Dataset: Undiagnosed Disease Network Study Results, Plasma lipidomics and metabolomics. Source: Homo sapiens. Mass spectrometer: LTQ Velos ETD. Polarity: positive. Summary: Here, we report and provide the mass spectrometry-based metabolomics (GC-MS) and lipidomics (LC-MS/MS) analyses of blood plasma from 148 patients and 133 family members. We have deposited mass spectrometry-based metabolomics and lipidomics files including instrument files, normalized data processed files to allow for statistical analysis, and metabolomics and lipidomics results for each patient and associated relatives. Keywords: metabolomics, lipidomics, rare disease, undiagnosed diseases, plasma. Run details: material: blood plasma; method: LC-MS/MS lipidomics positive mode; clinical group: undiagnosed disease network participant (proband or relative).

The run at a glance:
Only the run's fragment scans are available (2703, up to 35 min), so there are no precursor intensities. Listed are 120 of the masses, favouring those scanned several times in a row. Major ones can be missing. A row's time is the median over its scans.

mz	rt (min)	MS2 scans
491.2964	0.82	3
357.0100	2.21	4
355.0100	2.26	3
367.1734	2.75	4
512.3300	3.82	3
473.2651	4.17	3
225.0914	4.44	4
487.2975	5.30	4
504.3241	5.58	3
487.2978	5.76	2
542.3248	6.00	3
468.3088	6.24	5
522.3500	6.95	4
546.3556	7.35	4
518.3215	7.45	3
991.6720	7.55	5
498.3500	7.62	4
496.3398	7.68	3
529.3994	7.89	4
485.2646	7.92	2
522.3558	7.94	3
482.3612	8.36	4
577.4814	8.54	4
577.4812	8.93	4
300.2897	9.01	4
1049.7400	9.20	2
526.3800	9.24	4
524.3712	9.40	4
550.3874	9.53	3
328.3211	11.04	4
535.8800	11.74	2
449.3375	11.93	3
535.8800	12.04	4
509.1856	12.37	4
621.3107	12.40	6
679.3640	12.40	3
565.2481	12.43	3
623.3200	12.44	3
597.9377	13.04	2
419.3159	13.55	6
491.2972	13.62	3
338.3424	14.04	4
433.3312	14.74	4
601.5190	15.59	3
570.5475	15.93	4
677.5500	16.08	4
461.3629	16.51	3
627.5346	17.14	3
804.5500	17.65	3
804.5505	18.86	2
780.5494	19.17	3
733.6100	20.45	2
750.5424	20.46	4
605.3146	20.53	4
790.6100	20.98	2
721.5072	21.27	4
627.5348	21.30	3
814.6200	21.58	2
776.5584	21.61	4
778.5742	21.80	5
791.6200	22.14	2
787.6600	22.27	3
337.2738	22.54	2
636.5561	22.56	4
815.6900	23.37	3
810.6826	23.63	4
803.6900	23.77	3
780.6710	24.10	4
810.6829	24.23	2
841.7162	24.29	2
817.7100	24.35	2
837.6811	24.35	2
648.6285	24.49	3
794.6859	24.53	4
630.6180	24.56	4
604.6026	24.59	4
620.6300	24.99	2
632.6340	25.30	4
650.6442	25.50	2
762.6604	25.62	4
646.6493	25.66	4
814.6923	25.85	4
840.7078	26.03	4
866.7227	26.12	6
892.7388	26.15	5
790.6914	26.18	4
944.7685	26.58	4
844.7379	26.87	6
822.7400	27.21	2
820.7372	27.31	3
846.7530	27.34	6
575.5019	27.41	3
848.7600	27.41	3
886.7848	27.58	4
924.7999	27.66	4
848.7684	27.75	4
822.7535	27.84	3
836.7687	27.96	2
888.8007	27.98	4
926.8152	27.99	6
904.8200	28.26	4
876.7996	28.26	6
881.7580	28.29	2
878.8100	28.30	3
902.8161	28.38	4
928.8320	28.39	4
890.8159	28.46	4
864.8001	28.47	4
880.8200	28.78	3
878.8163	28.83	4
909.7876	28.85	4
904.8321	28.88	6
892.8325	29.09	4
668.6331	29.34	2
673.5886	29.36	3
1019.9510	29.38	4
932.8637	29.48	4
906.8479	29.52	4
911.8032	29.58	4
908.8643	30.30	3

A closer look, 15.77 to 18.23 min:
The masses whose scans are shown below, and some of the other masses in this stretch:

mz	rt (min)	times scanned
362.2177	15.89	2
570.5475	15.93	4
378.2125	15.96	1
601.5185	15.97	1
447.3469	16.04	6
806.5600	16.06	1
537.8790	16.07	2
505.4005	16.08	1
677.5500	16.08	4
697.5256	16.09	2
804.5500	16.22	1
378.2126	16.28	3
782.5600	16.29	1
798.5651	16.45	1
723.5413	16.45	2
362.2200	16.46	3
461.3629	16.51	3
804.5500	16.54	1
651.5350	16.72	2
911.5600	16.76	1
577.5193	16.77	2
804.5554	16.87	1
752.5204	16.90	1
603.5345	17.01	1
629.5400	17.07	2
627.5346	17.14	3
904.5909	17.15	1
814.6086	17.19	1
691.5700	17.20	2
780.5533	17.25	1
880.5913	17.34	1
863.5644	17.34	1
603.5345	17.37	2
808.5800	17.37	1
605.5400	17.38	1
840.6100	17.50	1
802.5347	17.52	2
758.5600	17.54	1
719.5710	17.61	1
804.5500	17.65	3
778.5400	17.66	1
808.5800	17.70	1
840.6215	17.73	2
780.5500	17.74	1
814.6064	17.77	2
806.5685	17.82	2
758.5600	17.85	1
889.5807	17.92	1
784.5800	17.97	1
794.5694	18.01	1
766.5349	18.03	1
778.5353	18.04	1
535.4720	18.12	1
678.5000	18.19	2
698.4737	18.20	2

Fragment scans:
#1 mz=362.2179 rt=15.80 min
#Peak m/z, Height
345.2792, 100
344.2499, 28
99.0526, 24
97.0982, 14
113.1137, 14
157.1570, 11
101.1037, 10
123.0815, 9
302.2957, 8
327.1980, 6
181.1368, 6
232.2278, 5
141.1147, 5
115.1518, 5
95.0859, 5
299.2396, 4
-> Tentative composition C17H32NO7+. A better scan would help confirm this.

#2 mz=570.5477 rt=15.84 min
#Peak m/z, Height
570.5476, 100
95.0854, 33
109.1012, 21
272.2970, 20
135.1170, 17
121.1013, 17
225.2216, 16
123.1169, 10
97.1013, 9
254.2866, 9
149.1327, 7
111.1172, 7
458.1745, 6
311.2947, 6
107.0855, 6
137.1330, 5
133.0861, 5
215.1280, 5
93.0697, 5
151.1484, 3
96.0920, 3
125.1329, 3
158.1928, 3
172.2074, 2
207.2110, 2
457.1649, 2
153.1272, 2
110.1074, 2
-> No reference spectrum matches. No formula scored well. Low-mass fragments fit 151.1484 C11H19+, 149.1327 C11H17+, 137.1330 C10H17+, 135.1170 C10H15+, 133.0861 C6H13O3+, 125.1329 C9H17+, 123.1169 C9H15+, 121.1013 C9H13+, 111.1172 C8H15+, 109.1012 C8H13+, 107.0855 C8H11+, 97.1013 C7H13+, 95.0854 C7H11+, 93.0697 C7H9+.

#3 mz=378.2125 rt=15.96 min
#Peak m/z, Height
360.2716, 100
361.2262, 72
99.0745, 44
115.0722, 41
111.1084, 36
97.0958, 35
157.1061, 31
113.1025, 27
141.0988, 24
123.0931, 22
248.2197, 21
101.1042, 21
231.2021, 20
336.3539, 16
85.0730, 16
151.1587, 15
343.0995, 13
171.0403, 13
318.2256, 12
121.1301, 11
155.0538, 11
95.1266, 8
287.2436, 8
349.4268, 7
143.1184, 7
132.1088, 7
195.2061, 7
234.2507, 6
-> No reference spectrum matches. No formula scored well. Low-mass fragments fit 171.0403 C6H7N2O4+, 143.1184 C7H15N2O+.

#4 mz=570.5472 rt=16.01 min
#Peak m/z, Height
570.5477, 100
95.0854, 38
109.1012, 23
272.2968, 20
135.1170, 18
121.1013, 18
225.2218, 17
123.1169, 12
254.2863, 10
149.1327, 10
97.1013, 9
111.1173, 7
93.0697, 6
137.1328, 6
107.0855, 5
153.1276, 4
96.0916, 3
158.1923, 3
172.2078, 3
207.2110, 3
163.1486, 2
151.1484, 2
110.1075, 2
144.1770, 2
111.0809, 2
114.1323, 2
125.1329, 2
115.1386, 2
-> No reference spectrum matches. No formula scored well. Low-mass fragments fit 163.1486 C12H19+, 153.1276 C10H17O+, 151.1484 C11H19+, 149.1327 C11H17+, 137.1328 C10H17+, 135.1170 C10H15+, 123.1169 C9H15+, 121.1013 C9H13+, 111.1173 C8H15+, 109.1012 C8H13+, 107.0855 C8H11+, 97.1013 C7H13+, 95.0854 C7H11+, 93.0697 C7H9+.

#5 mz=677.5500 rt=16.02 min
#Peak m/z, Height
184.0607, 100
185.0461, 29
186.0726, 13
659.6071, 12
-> Tentative composition C37H76N2O6P+. What was isolated is the M+2 isotope of that ion.

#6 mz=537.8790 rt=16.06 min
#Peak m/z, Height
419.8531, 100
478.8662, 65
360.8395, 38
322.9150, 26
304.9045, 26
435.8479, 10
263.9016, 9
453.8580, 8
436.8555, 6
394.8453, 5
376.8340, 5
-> Reads as inorganic or metal-containing ion. Estimated probability 0.80.

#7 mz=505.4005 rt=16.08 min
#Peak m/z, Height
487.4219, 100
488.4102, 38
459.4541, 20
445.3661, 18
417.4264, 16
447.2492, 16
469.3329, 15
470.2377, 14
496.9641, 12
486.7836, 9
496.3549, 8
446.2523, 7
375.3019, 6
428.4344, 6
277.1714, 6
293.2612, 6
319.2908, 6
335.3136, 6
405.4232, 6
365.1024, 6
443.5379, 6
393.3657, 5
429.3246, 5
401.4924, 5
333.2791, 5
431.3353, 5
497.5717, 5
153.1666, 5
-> Tentative composition C30H53N2O4+. A better scan would help confirm this.

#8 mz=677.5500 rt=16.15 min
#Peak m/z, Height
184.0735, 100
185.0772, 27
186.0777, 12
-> Tentative composition C37H76N2O6P+. What was isolated is the M+2 isotope of that ion. Estimated probability 0.63.

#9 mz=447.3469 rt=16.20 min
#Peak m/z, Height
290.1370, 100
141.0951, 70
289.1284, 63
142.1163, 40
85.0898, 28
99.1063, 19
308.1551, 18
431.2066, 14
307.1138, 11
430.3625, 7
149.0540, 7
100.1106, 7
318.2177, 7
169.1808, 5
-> Tentative composition C28H47O4+. A better scan would help confirm this. Much of the strong signal is not assigned to this ion.

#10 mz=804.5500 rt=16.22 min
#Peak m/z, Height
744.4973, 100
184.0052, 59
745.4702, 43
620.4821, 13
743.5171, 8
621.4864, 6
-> Probably PC 38:7, C46H78NO8P, as [M+H]+. A better scan would help confirm this. Estimated probability 0.75.
Peaks:
744.4973 C43H71NO7P+ (C3H8O lost)

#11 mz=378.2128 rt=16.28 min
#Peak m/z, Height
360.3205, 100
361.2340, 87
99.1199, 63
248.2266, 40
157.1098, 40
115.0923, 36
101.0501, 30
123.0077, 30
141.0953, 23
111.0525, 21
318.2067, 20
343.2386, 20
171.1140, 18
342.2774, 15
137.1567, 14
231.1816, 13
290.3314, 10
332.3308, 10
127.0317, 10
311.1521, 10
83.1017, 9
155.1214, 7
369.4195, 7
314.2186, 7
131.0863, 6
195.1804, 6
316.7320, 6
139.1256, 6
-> Tentative composition C17H32NO8+. A better scan would help confirm this.

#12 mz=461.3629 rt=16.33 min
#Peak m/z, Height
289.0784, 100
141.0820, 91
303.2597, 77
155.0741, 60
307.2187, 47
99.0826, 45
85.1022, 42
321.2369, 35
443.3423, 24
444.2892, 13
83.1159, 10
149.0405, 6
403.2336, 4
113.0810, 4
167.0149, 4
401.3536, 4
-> Tentative composition C29H49O4+. A better scan would help confirm this. Much of the strong signal is not assigned to this ion.

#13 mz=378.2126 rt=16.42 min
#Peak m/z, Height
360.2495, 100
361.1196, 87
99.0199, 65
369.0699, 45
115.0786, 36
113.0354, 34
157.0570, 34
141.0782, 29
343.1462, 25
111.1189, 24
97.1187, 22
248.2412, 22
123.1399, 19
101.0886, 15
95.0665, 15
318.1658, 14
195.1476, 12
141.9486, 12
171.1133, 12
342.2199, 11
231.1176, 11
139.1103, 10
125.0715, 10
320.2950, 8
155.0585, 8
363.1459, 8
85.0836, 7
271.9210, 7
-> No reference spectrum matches. No formula scored well. Low-mass fragments fit 125.0715 C6H9N2O+.

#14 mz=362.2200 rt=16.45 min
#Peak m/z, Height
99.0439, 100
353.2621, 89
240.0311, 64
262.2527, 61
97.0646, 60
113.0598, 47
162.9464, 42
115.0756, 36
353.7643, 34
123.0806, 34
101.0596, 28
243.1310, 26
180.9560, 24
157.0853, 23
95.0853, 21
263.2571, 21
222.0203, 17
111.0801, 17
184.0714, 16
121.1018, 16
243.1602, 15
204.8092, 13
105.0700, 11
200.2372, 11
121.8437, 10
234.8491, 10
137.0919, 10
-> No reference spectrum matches. No formula scored well. Low-mass fragments fit 123.0806 C8H11O+, 121.1018 C9H13+, 115.0756 C6H11O2+, 113.0598 C6H9O2+, 105.0700 C8H9+, 95.0853 C7H11+.

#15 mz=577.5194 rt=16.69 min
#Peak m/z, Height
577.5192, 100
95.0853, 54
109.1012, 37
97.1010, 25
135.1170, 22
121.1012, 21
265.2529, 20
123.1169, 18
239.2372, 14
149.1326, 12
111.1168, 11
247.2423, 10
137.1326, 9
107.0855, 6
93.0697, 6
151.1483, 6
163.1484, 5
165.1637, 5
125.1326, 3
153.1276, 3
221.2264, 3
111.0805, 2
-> Composition C37H69O4+; not identified further. Estimated probability 1.00.
Peaks:
577.5192 precursor
265.2529 C18H33O+
247.2423 C18H31+
239.2372 C16H31O+
221.2264 C16H29+
165.1637 C12H21+
163.1484 C12H19+
153.1276 C10H17O+
151.1483 C11H19+
149.1326 C11H17+
137.1326 C10H17+
135.1170 C10H15+
125.1326 C9H17+
123.1169 C9H15+
121.1012 C9H13+
111.1168 C8H15+
111.0805 C7H11O+
109.1012 C8H13+
107.0855 C8H11+
97.1010 C7H13+
95.0853 C7H11+
93.0697 C7H9+

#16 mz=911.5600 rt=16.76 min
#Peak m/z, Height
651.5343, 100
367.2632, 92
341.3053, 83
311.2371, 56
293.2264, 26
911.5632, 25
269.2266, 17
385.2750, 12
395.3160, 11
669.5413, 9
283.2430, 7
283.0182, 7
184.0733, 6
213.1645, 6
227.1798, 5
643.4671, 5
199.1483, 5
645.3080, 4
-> Ion C49H84O13P+, likely [M+H]+ of C49H83O13P; structure open. Estimated probability 0.93. Likely class: Glycerophospholipids.
Peaks:
911.5632 precursor
643.4671 C36H68O7P+
395.3160 C24H43O4+
385.2750 C25H37O3+
367.2632 C25H35O2+
341.3053 C21H41O3+
311.2371 C22H31O+
293.2264 C22H29+
283.2430 C21H31+
269.2266 C20H29+
227.1798 C17H23+
213.1645 C16H21+
199.1483 C15H19+

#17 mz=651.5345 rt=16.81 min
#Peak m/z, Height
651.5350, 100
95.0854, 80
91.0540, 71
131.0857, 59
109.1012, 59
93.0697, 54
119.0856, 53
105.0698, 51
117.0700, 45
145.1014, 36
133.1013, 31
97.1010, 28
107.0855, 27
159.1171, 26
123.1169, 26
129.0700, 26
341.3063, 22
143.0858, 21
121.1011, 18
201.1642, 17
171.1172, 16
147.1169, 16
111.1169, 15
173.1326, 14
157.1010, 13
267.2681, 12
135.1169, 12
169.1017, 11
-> Composition C43H71O4+; not identified further. Estimated probability 0.97.
Peaks:
651.5350 precursor
341.3063 C21H41O3+
267.2681 C18H35O+
201.1642 C15H21+
173.1326 C13H17+
171.1172 C13H15+
169.1017 C13H13+
159.1171 C12H15+
157.1010 C12H13+
147.1169 C11H15+
145.1014 C11H13+
143.0858 C11H11+
135.1169 C10H15+
133.1013 C10H13+
131.0857 C10H11+
129.0700 C10H9+
123.1169 C9H15+
121.1011 C9H13+
119.0856 C9H11+
117.0700 C9H9+
111.1169 C8H15+
109.1012 C8H13+
107.0855 C8H11+
105.0698 C8H9+
97.1010 C7H13+
95.0854 C7H11+
93.0697 C7H9+
91.0540 C7H7+

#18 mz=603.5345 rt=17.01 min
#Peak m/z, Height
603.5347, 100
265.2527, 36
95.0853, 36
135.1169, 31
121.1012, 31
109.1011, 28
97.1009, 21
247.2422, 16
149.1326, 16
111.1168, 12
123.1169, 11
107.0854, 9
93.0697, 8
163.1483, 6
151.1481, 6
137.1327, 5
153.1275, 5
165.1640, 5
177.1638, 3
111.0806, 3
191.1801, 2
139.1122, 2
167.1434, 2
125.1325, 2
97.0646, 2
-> Ion C39H71O4+, likely [M+H-H2O]+ of C39H72O5; structure open. Estimated probability 0.96.
Peaks:
603.5347 precursor
265.2527 C18H33O+
247.2422 C18H31+
191.1801 C14H23+
177.1638 C13H21+
167.1434 C11H19O+
165.1640 C12H21+
163.1483 C12H19+
153.1275 C10H17O+
151.1481 C11H19+
149.1326 C11H17+
139.1122 C9H15O+
137.1327 C10H17+
135.1169 C10H15+
125.1325 C9H17+
123.1169 C9H15+
121.1012 C9H13+
111.1168 C8H15+
111.0806 C7H11O+
109.1011 C8H13+
107.0854 C8H11+
97.1009 C7H13+
97.0646 C6H9O+
95.0853 C7H11+
93.0697 C7H9+

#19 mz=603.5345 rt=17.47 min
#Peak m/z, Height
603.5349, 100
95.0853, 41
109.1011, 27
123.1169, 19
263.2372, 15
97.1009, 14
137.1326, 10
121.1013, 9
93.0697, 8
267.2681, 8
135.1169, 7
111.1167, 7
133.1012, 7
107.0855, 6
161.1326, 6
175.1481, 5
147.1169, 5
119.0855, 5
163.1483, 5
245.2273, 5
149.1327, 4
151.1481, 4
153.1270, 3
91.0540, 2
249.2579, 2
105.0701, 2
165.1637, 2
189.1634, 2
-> Ion C39H71O4+, likely [M+H-H2O]+ of C39H72O5; structure open. Estimated probability 0.92.
Peaks:
603.5349 precursor
267.2681 C18H35O+
263.2372 C18H31O+
249.2579 C18H33+
245.2273 C18H29+
189.1634 C14H21+
175.1481 C13H19+
165.1637 C12H21+
163.1483 C12H19+
161.1326 C12H17+
153.1270 C10H17O+
151.1481 C11H19+
149.1327 C11H17+
147.1169 C11H15+
137.1326 C10H17+
135.1169 C10H15+
133.1012 C10H13+
123.1169 C9H15+
121.1013 C9H13+
119.0855 C9H11+
111.1167 C8H15+
109.1011 C8H13+
107.0855 C8H11+
105.0701 C8H9+
97.1009 C7H13+
95.0853 C7H11+
93.0697 C7H9+
91.0540 C7H7+

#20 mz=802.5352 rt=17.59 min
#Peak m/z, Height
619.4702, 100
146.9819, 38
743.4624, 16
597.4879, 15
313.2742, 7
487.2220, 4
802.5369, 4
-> Ion C44H78NNaO8P+, likely [M+Na]+ of C44H78NO8P; structure open. Estimated probability 0.99.
Peaks:
802.5369 precursor
743.4624 C41H69NaO8P+ (C3H9N lost)
487.2220 C25H37NaO6P+
313.2742 C19H37O3+
146.9819 C2H5NaO4P+

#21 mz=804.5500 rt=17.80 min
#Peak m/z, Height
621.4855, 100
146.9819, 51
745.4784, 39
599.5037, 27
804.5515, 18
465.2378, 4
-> Ion C44H80NNaO8P+, likely [M+Na]+ of C44H80NO8P; structure open. Estimated probability 0.95. Likely class: Glycerophospholipids.
Peaks:
804.5515 precursor
745.4784 C41H71NaO8P+ (C3H9N lost)
146.9819 C2H5NaO4P+

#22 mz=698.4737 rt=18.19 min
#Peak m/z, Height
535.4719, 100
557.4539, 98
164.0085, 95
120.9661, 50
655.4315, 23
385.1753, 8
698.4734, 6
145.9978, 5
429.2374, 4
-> Ion C36H70NNaO8P+, likely [M+Na]+ of C36H70NO8P; structure open. Estimated probability 0.99.
Peaks:
698.4734 precursor
655.4315 C34H65NaO8P+ (C2H5N lost)
557.4539 C34H62NaO4+
429.2374 C20H39NaO6P+
385.1753 C17H31NaO6P+
164.0085 C2H8NNaO4P+
145.9978 C2H6NNaO3P+

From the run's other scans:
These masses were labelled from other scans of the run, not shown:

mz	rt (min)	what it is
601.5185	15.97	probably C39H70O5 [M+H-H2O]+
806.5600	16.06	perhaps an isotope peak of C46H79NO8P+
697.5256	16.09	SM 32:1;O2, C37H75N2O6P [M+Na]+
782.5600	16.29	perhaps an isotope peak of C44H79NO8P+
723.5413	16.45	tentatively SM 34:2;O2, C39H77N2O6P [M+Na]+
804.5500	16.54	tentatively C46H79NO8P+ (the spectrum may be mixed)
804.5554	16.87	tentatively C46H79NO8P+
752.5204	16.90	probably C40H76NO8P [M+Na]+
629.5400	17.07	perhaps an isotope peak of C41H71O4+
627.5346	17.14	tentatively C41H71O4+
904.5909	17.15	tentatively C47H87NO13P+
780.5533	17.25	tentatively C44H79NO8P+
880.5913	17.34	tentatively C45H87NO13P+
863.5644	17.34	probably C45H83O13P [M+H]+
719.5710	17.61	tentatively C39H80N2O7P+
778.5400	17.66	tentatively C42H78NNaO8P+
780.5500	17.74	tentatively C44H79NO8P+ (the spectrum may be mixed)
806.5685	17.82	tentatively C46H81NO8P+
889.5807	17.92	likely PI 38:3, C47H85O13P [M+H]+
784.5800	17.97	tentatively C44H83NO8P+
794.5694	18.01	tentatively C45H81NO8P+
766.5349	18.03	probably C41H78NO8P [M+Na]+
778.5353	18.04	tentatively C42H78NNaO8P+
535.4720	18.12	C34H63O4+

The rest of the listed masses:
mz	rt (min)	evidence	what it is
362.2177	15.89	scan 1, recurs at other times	tentatively C17H32NO7+ (perhaps background, or a peak's tail)
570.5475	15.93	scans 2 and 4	unknown
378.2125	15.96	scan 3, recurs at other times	unknown (perhaps background, or a peak's tail)
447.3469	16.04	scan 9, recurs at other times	tentatively C28H47O4+ (the spectrum may be mixed) (perhaps background, or a peak's tail)
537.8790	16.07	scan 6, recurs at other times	probably an inorganic or metal-containing ion (perhaps background, or a peak's tail)
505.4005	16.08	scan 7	tentatively C30H53N2O4+
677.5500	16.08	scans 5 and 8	perhaps an isotope peak of C37H76N2O6P+
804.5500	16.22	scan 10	likely PC 38:7, C46H78NO8P [M+H]+
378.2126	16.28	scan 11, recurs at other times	tentatively C17H32NO8+ (perhaps background, or a peak's tail)
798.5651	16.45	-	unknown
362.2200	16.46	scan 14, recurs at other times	unknown (perhaps background, or a peak's tail)
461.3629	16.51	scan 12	tentatively C29H49O4+ (the spectrum may be mixed)
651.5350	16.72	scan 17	C43H71O4+
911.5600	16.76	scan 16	probably C49H83O13P [M+H]+
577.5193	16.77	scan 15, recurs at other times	C37H69O4+ (perhaps background, or a peak's tail)
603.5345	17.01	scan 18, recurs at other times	probably C39H72O5 [M+H-H2O]+ (perhaps background, or a peak's tail)
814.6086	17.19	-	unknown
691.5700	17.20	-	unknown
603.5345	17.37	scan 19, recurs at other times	probably C39H72O5 [M+H-H2O]+ (perhaps background, or a peak's tail)
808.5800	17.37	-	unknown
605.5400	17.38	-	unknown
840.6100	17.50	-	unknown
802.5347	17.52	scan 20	probably C44H78NO8P [M+Na]+
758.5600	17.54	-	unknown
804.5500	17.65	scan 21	probably C44H80NO8P [M+Na]+
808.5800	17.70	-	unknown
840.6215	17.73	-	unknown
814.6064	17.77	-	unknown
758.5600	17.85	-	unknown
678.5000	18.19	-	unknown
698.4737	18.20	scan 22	probably C36H70NO8P [M+Na]+